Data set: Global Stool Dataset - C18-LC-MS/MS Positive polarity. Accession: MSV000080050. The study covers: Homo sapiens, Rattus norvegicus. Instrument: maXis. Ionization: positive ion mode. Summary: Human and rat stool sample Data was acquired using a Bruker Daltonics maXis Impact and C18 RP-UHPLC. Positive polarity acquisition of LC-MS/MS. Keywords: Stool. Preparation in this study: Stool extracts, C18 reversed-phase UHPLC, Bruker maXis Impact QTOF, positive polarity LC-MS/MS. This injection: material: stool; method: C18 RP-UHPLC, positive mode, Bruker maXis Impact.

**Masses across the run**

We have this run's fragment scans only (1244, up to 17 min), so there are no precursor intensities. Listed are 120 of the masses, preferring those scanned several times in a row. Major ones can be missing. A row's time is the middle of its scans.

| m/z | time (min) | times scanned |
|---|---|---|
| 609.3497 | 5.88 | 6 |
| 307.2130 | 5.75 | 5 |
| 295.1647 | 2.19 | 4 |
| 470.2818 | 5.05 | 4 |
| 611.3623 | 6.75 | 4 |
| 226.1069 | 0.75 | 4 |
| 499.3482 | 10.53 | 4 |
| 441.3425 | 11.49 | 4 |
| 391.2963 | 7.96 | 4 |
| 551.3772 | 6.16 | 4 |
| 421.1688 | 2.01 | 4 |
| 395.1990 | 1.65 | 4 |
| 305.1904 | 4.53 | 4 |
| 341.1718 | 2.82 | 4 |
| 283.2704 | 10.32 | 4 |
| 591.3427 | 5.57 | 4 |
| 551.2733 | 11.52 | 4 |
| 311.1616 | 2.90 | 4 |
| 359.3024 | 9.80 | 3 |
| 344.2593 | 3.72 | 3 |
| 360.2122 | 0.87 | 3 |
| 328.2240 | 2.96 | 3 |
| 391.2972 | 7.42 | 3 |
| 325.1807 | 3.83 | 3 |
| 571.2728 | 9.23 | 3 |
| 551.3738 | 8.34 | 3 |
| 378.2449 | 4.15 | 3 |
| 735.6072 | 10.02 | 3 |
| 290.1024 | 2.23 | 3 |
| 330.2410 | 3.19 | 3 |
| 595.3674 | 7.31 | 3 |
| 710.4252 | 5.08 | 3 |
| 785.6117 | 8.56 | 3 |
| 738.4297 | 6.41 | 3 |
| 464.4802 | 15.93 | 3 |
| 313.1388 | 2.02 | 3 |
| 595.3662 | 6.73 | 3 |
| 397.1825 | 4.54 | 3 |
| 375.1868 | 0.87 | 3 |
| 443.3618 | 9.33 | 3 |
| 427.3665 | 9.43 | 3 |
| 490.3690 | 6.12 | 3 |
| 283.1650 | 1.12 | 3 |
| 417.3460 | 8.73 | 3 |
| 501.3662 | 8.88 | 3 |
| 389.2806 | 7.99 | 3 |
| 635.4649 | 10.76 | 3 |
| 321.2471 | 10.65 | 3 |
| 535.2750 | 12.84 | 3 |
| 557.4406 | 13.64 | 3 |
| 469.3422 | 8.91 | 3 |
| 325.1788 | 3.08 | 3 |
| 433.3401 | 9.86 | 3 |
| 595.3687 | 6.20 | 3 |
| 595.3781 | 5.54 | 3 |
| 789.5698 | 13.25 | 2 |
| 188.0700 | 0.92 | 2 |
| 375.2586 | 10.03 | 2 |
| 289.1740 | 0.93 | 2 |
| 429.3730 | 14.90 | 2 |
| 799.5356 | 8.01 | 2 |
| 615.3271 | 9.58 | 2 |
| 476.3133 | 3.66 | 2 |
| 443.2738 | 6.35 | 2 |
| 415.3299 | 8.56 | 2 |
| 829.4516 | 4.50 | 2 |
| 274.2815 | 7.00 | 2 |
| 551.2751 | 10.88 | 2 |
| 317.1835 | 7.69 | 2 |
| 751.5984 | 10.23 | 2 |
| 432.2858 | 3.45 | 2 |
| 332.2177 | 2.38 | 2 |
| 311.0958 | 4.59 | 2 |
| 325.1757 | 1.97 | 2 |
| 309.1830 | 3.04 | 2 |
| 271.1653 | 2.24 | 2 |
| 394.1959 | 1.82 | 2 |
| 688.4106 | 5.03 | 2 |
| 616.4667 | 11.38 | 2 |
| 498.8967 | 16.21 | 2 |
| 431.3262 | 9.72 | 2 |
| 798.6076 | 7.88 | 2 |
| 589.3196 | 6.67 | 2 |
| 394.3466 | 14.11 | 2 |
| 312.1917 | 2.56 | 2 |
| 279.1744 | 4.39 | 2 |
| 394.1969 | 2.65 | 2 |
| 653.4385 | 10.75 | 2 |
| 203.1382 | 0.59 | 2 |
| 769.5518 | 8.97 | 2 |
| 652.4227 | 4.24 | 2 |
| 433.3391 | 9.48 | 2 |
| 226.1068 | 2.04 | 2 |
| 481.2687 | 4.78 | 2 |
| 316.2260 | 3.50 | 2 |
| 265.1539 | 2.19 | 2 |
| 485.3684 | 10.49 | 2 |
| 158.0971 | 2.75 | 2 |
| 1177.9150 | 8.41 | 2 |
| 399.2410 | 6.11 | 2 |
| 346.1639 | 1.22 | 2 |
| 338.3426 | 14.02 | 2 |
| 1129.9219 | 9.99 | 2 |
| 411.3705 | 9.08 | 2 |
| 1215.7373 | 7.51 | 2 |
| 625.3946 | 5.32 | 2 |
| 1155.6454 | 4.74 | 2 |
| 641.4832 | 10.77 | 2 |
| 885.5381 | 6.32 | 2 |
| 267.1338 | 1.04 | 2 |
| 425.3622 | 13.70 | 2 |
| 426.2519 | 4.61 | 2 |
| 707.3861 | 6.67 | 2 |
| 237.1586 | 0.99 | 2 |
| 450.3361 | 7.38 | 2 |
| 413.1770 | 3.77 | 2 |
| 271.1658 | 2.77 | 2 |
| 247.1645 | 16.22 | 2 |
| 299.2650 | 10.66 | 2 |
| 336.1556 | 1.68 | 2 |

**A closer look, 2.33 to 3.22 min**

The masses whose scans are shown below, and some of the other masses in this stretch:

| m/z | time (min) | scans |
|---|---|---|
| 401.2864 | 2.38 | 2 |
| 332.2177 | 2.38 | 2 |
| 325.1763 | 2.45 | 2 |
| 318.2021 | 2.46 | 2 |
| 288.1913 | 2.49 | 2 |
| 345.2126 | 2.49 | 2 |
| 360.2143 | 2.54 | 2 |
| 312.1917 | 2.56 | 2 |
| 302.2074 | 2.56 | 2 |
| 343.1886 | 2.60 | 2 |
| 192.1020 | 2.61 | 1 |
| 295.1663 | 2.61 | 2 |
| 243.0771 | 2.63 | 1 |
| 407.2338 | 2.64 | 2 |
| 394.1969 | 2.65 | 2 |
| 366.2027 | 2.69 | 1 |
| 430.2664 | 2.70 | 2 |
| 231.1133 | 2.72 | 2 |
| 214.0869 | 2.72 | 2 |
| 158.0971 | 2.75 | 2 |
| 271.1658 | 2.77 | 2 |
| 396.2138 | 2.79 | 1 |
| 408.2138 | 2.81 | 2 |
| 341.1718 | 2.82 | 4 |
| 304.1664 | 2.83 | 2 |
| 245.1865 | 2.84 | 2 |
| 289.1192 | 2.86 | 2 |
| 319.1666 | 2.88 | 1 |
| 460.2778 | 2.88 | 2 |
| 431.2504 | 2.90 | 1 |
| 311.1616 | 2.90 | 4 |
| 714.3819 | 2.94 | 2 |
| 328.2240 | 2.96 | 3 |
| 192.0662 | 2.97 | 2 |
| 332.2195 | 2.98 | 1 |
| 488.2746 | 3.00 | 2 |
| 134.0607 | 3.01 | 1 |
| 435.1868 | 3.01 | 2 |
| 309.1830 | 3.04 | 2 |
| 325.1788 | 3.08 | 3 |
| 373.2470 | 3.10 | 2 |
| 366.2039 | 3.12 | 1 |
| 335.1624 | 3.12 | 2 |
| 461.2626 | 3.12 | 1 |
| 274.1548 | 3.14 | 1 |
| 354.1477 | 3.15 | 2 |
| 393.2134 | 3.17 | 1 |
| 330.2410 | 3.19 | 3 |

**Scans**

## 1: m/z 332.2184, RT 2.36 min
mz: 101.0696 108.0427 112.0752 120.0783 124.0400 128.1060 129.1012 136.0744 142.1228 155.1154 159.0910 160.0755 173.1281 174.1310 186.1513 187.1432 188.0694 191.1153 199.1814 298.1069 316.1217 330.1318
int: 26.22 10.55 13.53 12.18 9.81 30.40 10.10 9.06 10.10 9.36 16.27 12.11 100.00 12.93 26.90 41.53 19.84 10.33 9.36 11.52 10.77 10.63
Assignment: Ion C15H30N3O5+, likely [M+H]+ of C15H29N3O5; structure open. This scan alone may not settle the call. (p = 0.91).
Peaks:
101.0696 C4H9N2O+
112.0752 C6H10NO+
124.0400 C6H6NO2+
128.1060 C7H14NO+
129.1012 C6H13N2O+
136.0744 C8H10NO+
142.1228 C8H16NO+
159.0910 C10H11N2+
160.0755 C10H10NO+
173.1281 C8H17N2O2+
187.1432 C9H19N2O2+
199.1814 C11H23N2O+

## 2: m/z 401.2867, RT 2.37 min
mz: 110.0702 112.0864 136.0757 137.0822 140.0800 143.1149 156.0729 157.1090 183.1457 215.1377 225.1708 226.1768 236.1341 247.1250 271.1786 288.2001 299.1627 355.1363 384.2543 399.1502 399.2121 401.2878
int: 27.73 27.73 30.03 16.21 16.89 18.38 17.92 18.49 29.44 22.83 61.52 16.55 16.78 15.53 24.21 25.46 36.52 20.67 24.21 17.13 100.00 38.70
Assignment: Ion C18H37N6O4+, likely [M+H]+ of C18H36N6O4; structure open. This scan alone may not settle the call. (p = 0.89).
Peaks:
110.0702 C5H8N3+
112.0864 C5H10N3+
136.0757 C8H10NO+
137.0822 C6H9N4+
157.1090 C6H13N4O+
215.1377 C10H19N2O3+
225.1708 C11H21N4O+
236.1341 C7H18N5O4+
288.2001 C12H26N5O3+
401.2878 C18H37N6O4+ precursor

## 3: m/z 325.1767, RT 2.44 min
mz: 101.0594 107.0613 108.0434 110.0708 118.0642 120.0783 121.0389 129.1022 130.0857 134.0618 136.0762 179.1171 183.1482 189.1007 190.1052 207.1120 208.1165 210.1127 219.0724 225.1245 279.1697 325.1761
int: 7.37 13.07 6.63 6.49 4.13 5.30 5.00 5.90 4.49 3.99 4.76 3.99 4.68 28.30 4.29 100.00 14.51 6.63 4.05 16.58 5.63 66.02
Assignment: Tentative composition C16H25N2O5+. (p = 0.84).
Peaks:
101.0594 C5H9O2+
107.0613 C6H7N2+
108.0434 C6H6NO+
118.0642 C8H8N+
121.0389 C6H5N2O+
129.1022 C6H13N2O+
130.0857 C6H12NO2+
136.0762 C8H10NO+
183.1482 C10H19N2O+
189.1007 C11H13N2O+
207.1120 C11H15N2O2+
210.1127 C11H16NO3+
225.1245 C11H17N2O3+
279.1697 C15H23N2O3+
325.1761 C16H25N2O5+ precursor

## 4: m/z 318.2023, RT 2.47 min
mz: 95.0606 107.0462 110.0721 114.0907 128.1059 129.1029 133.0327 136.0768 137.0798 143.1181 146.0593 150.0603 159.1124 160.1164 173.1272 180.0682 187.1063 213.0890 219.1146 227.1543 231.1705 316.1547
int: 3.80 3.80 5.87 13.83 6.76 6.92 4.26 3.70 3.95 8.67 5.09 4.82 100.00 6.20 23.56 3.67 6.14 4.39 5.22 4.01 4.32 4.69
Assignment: Ion C14H28N3O5+, likely [M+H]+ of C14H27N3O5; structure open. (p = 0.99).
Peaks:
114.0907 C6H12NO+
128.1059 C7H14NO+
129.1029 C6H13N2O+
143.1181 C7H15N2O+
146.0593 C9H8NO+
159.1124 C7H15N2O2+
173.1272 C8H17N2O2+
187.1063 C8H15N2O3+
231.1705 C11H23N2O3+
Possible structures for C14H27N3O5 [M+H]+ (probability):
0.07 Ser-Val-Ile, CCC(C)C(NC(=O)C(NC(=O)C(N)CO)C(C)C)C(=O)O
0.05 Ser-Val-Leu, CC(C)CC(NC(=O)C(NC(=O)C(N)CO)C(C)C)C(=O)O
0.04 Ser-Leu-Val, CC(C)CC(NC(=O)C(N)CO)C(=O)NC(C(=O)O)C(C)C
0.84 not listed

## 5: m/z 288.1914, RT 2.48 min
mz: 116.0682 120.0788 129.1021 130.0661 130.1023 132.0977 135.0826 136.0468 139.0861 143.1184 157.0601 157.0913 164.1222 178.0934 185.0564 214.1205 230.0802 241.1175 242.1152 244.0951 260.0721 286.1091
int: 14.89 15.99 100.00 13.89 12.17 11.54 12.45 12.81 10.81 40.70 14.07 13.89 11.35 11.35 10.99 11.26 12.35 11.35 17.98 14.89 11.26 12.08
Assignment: Ion C13H26N3O4+, likely [M+H]+ of C13H25N3O4; structure open. (p = 0.83).
Peaks:
129.1021 C6H13N2O+
130.0661 C9H8N+
139.0861 C7H11N2O+
143.1184 C7H15N2O+
157.0601 C6H9N2O3+

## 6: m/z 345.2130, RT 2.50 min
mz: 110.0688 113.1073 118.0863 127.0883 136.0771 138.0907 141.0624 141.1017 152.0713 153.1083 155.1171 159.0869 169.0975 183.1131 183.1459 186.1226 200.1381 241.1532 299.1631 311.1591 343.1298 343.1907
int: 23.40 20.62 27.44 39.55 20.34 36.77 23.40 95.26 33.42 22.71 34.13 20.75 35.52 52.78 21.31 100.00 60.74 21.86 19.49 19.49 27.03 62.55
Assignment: Ion C15H29N4O5+, likely [M+H]+ of C15H28N4O5; structure open. This scan alone may not settle the call. (p = 0.92).
Peaks:
113.1073 C6H13N2+
118.0863 C5H12NO2+
138.0907 C8H12NO+
141.1017 C7H13N2O+
152.0713 C8H10NO2+
155.1171 C8H15N2O+
159.0869 C5H11N4O2+
169.0975 C8H13N2O2+
183.1131 C9H15N2O2+
186.1226 C8H16N3O2+
200.1381 C9H18N3O2+
241.1532 C12H21N2O3+
Possible structures for C15H28N4O5 [M+H]+ (probability):
0.17 Asn-Val-Leu, CC(C)CC(NC(=O)C(NC(=O)C(N)CC(N)=O)C(C)C)C(=O)O
0.05 Asn-Val-Ile, CCC(C)C(NC(=O)C(NC(=O)C(N)CC(N)=O)C(C)C)C(=O)O
0.78 not listed

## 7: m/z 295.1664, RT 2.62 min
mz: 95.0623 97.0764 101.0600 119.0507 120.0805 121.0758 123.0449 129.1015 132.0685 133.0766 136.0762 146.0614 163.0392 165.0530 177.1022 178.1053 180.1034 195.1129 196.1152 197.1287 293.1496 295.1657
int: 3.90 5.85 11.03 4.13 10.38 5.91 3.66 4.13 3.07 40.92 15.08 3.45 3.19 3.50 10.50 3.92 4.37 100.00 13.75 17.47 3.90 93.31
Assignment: Ion formula C15H23N2O4+; adduct and structure open. (p = 0.99).
Peaks:
97.0764 C5H9N2+
101.0600 C5H9O2+
120.0805 C8H10N+
121.0758 C7H9N2+
129.1015 C6H13N2O+
133.0766 C8H9N2+
136.0762 C8H10NO+
177.1022 C10H13N2O+
195.1129 C10H15N2O2+
197.1287 C10H17N2O2+
295.1657 C15H23N2O4+ precursor

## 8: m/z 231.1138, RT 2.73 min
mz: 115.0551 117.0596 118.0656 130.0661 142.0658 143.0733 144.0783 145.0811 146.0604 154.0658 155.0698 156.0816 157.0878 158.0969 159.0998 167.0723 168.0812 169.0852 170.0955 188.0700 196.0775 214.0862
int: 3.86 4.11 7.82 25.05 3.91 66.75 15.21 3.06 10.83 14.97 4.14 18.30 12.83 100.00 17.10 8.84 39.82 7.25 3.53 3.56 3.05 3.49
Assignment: Tetrahydroharman-3-carboxylic acid, C13H14N2O2, [M+H]+, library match (level 2). SMILES CC1NC(C(=O)O)Cc2c1[nH]c1ccccc21.
Peaks:
115.0551 C9H7+
118.0656 C8H8N+
130.0661 C9H8N+ indolylmethyl (quinolinium)
142.0658 C10H8N+
146.0604 C9H8NO+
154.0658 C11H8N+
156.0816 C11H10N+
158.0969 C11H12N+
168.0812 C12H10N+

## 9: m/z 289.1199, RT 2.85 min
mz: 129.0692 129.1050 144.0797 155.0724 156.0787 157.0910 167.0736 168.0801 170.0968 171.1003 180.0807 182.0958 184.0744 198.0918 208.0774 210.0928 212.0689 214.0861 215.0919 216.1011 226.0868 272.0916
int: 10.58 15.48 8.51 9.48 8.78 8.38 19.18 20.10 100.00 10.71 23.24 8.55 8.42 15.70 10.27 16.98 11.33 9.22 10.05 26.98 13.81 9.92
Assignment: Ion C15H17N2O4+, likely [M+H]+ of C15H16N2O4; structure open. (p = 0.94).
Peaks:
129.0692 C10H9+
144.0797 C10H10N+
168.0801 C12H10N+
170.0968 C12H12N+
180.0807 C13H10N+
182.0958 C13H12N+
198.0918 C13H12NO+
212.0689 C13H10NO2+
214.0861 C13H12NO2+
216.1011 C13H14NO2+
226.0868 C14H12NO2+
272.0916 C15H14NO4+
Possible structures for C15H16N2O4 [M+H]+ (probability):
0.49 O=C(O)CCC1NC(C(=O)O)Cc2c1[nH]c1ccccc21
0.09 O=C(O)CCC1(C(=O)O)NCCc2c1[nH]c1ccccc21
0.42 not listed

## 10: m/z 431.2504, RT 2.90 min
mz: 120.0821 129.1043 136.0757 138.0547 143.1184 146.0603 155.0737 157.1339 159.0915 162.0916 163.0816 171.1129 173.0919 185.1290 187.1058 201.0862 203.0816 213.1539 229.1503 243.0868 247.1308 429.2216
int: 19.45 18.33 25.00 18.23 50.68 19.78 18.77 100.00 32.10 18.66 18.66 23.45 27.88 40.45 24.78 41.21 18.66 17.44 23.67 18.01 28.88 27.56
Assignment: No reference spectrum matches. No formula scored well. By mass alone: 157.1339 C8H17N2O+, 143.1184 C7H15N2O+.

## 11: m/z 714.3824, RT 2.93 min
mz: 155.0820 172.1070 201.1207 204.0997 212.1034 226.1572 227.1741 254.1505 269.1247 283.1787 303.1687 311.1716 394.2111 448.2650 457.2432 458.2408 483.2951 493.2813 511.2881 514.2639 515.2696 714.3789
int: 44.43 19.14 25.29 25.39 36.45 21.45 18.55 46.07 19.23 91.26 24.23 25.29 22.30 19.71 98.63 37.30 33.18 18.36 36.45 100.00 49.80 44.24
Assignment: Ion C30H52N9O11+, likely [M+H]+ of C30H51N9O11; structure open. (p = 0.91).
Peaks:
155.0820 C7H11N2O2+
172.1070 C7H14N3O2+
212.1034 C9H14N3O3+
226.1572 C16H20N+
227.1741 C12H23N2O2+
283.1787 C18H23N2O+
714.3789 C30H52N9O11+ precursor

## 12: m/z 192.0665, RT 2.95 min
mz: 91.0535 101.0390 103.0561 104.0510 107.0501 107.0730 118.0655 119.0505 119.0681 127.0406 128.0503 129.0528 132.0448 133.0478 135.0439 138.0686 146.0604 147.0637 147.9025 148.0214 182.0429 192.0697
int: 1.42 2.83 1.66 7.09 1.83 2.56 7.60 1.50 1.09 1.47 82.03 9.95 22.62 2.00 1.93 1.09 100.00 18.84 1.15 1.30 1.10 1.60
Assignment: [M+H]+ of (2-oxo-2,3-dihydro-1H-indol-3-yl)acetic acid (C10H9NO3); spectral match. O=C(O)CC1C(O)=Nc2ccccc21.
Peaks:
91.0535 C7H7+ benzyl/tropylium
101.0390 C8H5+
118.0655 C8H8N+
128.0503 C9H6N+
132.0448 C8H6NO+ (piece *C1C(O)=Nc2ccccc21)
146.0604 C9H8NO+

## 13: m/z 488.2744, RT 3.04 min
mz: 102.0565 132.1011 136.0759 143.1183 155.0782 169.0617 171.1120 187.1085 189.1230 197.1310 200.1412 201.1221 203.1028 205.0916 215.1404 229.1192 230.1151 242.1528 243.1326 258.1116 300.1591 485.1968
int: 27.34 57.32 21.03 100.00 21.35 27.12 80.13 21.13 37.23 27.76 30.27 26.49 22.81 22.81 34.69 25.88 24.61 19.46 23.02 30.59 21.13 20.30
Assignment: Tentative composition C21H38N5O8+. This scan alone may not settle the call. (p = 0.52).
Peaks:
132.1011 C6H14NO2+
136.0759 C8H10NO+
143.1183 C7H15N2O+
169.0617 C7H9N2O3+
171.1120 C8H15N2O2+
187.1085 C8H15N2O3+
189.1230 C8H17N2O3+
197.1310 C15H17+
200.1412 C14H18N+
201.1221 C9H17N2O3+
203.1028 C8H15N2O4+
205.0916 C6H13N4O4+
229.1192 C10H17N2O4+
242.1528 C16H20NO+
243.1326 C11H19N2O4+
258.1116 C15H16NO3+
300.1591 C18H22NO3+

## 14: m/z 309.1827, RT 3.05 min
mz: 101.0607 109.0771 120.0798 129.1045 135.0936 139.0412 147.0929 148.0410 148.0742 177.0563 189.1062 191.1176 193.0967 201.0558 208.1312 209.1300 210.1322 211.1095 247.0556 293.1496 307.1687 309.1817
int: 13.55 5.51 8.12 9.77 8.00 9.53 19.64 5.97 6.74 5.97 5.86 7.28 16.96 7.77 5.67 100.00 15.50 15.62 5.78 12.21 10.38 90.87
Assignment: Tentative composition C16H25N2O4+. This scan alone may not settle the call.

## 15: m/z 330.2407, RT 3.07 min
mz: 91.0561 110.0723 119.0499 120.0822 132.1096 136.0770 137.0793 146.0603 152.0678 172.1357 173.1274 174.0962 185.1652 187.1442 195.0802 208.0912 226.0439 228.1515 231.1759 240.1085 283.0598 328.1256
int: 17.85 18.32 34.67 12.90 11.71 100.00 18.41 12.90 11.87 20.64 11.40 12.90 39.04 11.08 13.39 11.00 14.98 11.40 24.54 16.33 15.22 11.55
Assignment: Tentative composition C16H32N3O4+. This scan alone may not settle the call.

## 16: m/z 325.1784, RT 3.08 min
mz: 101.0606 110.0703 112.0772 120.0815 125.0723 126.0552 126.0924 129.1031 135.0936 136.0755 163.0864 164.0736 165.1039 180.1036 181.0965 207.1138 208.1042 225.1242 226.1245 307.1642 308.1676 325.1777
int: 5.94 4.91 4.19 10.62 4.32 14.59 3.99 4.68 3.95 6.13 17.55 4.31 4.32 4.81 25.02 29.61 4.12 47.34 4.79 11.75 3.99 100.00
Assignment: Tentative composition C16H25N2O5+. This scan alone may not settle the call. (p = 0.73).
Peaks:
101.0606 C5H9O2+
120.0815 C8H10N+
126.0552 C6H8NO2+
126.0924 C7H12NO+
129.1031 C6H13N2O+
136.0755 C8H10NO+
163.0864 C9H11N2O+
181.0965 C9H13N2O2+
207.1138 C11H15N2O2+
225.1242 C11H17N2O3+
307.1642 C16H23N2O4+
325.1777 C16H25N2O5+ precursor

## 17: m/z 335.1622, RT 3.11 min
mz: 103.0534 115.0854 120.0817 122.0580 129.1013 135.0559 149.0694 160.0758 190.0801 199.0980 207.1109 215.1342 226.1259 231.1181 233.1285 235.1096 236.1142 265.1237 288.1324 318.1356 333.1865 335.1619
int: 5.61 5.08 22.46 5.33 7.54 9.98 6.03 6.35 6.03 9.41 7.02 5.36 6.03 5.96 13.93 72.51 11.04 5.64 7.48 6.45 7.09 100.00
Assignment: Tentative composition C17H23N2O5+. This scan alone may not settle the call.

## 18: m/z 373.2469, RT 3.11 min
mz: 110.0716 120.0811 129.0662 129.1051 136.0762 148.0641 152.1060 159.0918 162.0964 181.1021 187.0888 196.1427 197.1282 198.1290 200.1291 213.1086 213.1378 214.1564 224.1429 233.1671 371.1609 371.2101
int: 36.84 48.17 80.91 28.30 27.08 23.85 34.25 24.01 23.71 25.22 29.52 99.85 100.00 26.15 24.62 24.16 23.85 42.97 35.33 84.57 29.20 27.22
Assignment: Ion C17H33N4O5+, likely [M+H]+ of C17H32N4O5; structure open. This scan alone may not settle the call. (p = 0.74).
Peaks:
110.0716 C5H8N3+
120.0811 C8H10N+
129.0662 C5H9N2O2+
136.0762 C8H10NO+
152.1060 C9H14NO+
159.0918 C10H11N2+
181.1021 C14H13+
196.1427 C10H18N3O+
197.1282 C10H17N2O2+
200.1291 C10H18NO3+
213.1378 C14H17N2+
224.1429 C16H18N+

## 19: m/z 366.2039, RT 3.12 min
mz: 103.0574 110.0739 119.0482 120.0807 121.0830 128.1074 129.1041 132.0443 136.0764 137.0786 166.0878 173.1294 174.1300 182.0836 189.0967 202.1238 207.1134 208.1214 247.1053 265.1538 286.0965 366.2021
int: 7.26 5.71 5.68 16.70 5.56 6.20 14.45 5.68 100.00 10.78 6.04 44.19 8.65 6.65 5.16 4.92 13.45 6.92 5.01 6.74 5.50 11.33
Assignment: Ion C18H28N3O5+, likely [M+H]+ of C18H27N3O5; structure open. (p = 0.91).
Peaks:
119.0482 C8H7O+
120.0807 C8H10N+
128.1074 C7H14NO+
132.0443 C8H6NO+
136.0764 C8H10NO+
173.1294 C8H17N2O2+
202.1238 C13H16NO+
207.1134 C11H15N2O2+
247.1053 C13H15N2O3+
265.1538 C14H21N2O3+
366.2021 C18H28N3O5+ precursor
Possible structures for C18H27N3O5 [M+H]+ (probability):
0.05 Ala-Tyr-Leu, CC(C)CC(NC(=O)C(Cc1ccc(O)cc1)NC(=O)C(C)N)C(=O)O
0.04 Ala-Tyr-Ile, CCC(C)C(NC(=O)C(Cc1ccc(O)cc1)NC(=O)C(C)N)C(=O)O
0.04 Tyr-Ala-Leu, CC(C)CC(NC(=O)C(C)NC(=O)C(N)Cc1ccc(O)cc1)C(=O)O
0.87 not listed

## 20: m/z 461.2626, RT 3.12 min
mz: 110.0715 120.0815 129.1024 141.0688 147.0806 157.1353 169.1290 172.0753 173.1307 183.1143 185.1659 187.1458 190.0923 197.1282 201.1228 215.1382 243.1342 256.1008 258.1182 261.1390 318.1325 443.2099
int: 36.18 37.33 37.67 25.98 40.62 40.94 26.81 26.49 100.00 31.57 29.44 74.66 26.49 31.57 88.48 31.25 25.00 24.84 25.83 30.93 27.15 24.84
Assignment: Tentative composition C20H37N4O8+. This spectrum alone may not be enough to confirm it. (p = 0.61).
Peaks:
110.0715 C5H8N3+
120.0815 C8H10N+
129.1024 C6H13N2O+
141.0688 C11H9+
147.0806 C10H11O+
172.0753 C11H10NO+
173.1307 C13H17+
185.1659 C10H21N2O+
197.1282 C10H17N2O2+
201.1228 C9H17N2O3+
215.1382 C10H19N2O3+
243.1342 C11H19N2O4+
258.1182 C8H20NO8+
318.1325 C17H20NO5+

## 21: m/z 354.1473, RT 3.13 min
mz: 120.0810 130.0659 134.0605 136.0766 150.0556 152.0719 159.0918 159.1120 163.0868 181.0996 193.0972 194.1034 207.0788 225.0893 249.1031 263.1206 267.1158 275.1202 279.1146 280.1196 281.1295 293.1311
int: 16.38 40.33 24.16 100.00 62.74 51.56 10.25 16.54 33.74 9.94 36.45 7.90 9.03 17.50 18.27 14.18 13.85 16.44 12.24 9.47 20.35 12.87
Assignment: Ion C19H20N3O4+, likely [M+H]+ of C19H19N3O4; structure open. This scan alone may not settle the call. (p = 0.78).
Peaks:
120.0810 C8H10N+
130.0659 C9H8N+
134.0605 C8H8NO+
136.0766 C8H10NO+
150.0556 C8H8NO2+
159.0918 C10H11N2+
163.0868 C9H11N2O+
181.0996 C14H13+
193.0972 C10H13N2O2+
225.0893 C15H13O2+
249.1031 C16H13N2O+
281.1295 C17H17N2O2+
Possible structures for C19H19N3O4 [M+H]+ (probability):
0.33 Cc1ncc(CO)c(C2NC(C(=O)O)Cc3c2[nH]c2ccccc32)c1O
0.07 Cc1ncc(CO)c(C=NC(Cc2c[nH]c3ccccc23)C(=O)O)c1O
0.60 not listed

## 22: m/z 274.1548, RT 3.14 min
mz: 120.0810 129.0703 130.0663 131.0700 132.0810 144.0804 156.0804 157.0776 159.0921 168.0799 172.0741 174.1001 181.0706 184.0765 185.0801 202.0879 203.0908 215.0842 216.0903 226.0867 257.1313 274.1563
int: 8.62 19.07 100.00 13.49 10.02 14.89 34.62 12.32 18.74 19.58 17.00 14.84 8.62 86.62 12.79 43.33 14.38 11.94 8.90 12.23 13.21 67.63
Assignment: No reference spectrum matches. No formula scored well. By mass alone: 156.0804 C11H10N+, 144.0804 C10H10N+, 132.0810 C9H10N+, 129.0703 C10H9+, 120.0810 C8H10N+.

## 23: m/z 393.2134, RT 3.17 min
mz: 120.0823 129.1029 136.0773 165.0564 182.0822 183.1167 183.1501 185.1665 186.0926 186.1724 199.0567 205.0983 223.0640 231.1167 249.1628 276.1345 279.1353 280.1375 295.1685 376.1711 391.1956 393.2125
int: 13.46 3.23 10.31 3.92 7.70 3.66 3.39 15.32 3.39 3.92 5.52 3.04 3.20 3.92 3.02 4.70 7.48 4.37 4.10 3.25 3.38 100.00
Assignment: Ion C19H29N4O5+, likely [M+H]+ of C19H28N4O5; structure open. (p = 0.85). Class: Polypeptides. This scan alone may not settle the call.
Peaks:
129.1029 C6H13N2O+
182.0822 C9H12NO3+
183.1167 C14H15+
183.1501 C10H19N2O+
205.0983 C11H13N2O2+
276.1345 C14H18N3O3+
393.2125 C19H29N4O5+ precursor

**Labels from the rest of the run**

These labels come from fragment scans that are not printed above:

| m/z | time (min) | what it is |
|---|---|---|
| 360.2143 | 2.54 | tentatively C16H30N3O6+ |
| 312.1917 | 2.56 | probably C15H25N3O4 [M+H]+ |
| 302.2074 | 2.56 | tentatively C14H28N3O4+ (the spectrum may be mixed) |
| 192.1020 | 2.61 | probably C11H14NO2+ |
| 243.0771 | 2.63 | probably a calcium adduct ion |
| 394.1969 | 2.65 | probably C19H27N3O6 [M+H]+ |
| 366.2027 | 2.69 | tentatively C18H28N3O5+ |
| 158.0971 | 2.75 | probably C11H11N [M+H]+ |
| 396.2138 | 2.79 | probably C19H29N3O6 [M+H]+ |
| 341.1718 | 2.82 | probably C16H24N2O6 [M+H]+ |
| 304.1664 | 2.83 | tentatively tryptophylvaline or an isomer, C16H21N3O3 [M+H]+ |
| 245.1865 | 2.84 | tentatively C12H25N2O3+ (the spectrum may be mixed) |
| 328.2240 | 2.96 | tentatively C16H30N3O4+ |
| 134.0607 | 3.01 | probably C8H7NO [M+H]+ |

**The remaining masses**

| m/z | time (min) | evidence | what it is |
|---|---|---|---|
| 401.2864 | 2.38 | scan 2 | probably C18H36N6O4 [M+H]+ |
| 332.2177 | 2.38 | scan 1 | probably C15H29N3O5 [M+H]+ |
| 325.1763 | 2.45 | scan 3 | tentatively C16H25N2O5+ |
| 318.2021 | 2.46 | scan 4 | probably C14H27N3O5 [M+H]+ |
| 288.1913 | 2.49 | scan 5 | probably C13H25N3O4 [M+H]+ |
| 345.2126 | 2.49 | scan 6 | probably C15H28N4O5 [M+H]+ |
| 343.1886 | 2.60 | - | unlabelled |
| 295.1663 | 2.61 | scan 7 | C15H23N2O4+ |
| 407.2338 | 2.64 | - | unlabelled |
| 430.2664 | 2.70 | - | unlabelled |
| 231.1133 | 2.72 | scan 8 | putatively Tetrahydroharman-3-carboxylic acid, C13H14N2O2 [M+H]+ |
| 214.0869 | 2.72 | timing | probably [M+H-NH3]+ of the molecule that gives 231.1133 (putatively Tetrahydroharman-3-carboxylic acid) |
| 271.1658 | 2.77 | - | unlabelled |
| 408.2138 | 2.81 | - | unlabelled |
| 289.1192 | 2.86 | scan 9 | probably C15H16N2O4 [M+H]+ |
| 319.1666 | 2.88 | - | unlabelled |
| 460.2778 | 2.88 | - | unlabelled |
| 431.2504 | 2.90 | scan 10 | unlabelled |
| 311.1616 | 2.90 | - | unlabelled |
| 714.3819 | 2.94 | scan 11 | probably C30H51N9O11 [M+H]+ |
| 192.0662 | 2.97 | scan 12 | putatively (2-oxo-2,3-dihydro-1H-indol-3-yl)acetic acid, C10H9NO3 [M+H]+ |
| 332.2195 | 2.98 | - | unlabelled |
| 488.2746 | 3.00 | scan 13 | tentatively C21H38N5O8+ |
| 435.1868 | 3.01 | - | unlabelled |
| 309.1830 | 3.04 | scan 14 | tentatively C16H25N2O4+ |
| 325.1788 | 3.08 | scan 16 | tentatively C16H25N2O5+ |
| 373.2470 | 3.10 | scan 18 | probably C17H32N4O5 [M+H]+ |
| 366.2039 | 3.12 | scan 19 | probably C18H27N3O5 [M+H]+ |
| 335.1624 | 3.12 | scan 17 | tentatively C17H23N2O5+ |
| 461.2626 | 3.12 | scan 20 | tentatively C20H37N4O8+ |
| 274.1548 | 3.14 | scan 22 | unlabelled |
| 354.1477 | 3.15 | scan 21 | probably C19H19N3O4 [M+H]+ |
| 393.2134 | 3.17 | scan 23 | probably C19H28N4O5 [M+H]+ |
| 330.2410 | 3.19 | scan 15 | tentatively C16H32N3O4+ |

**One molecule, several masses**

- At 2.72 min, 2 masses probably come from one molecule, putatively Tetrahydroharman-3-carboxylic acid (C13H14N2O2): 231.1133 [M+H]+ and 214.0869 [M+H-NH3]+.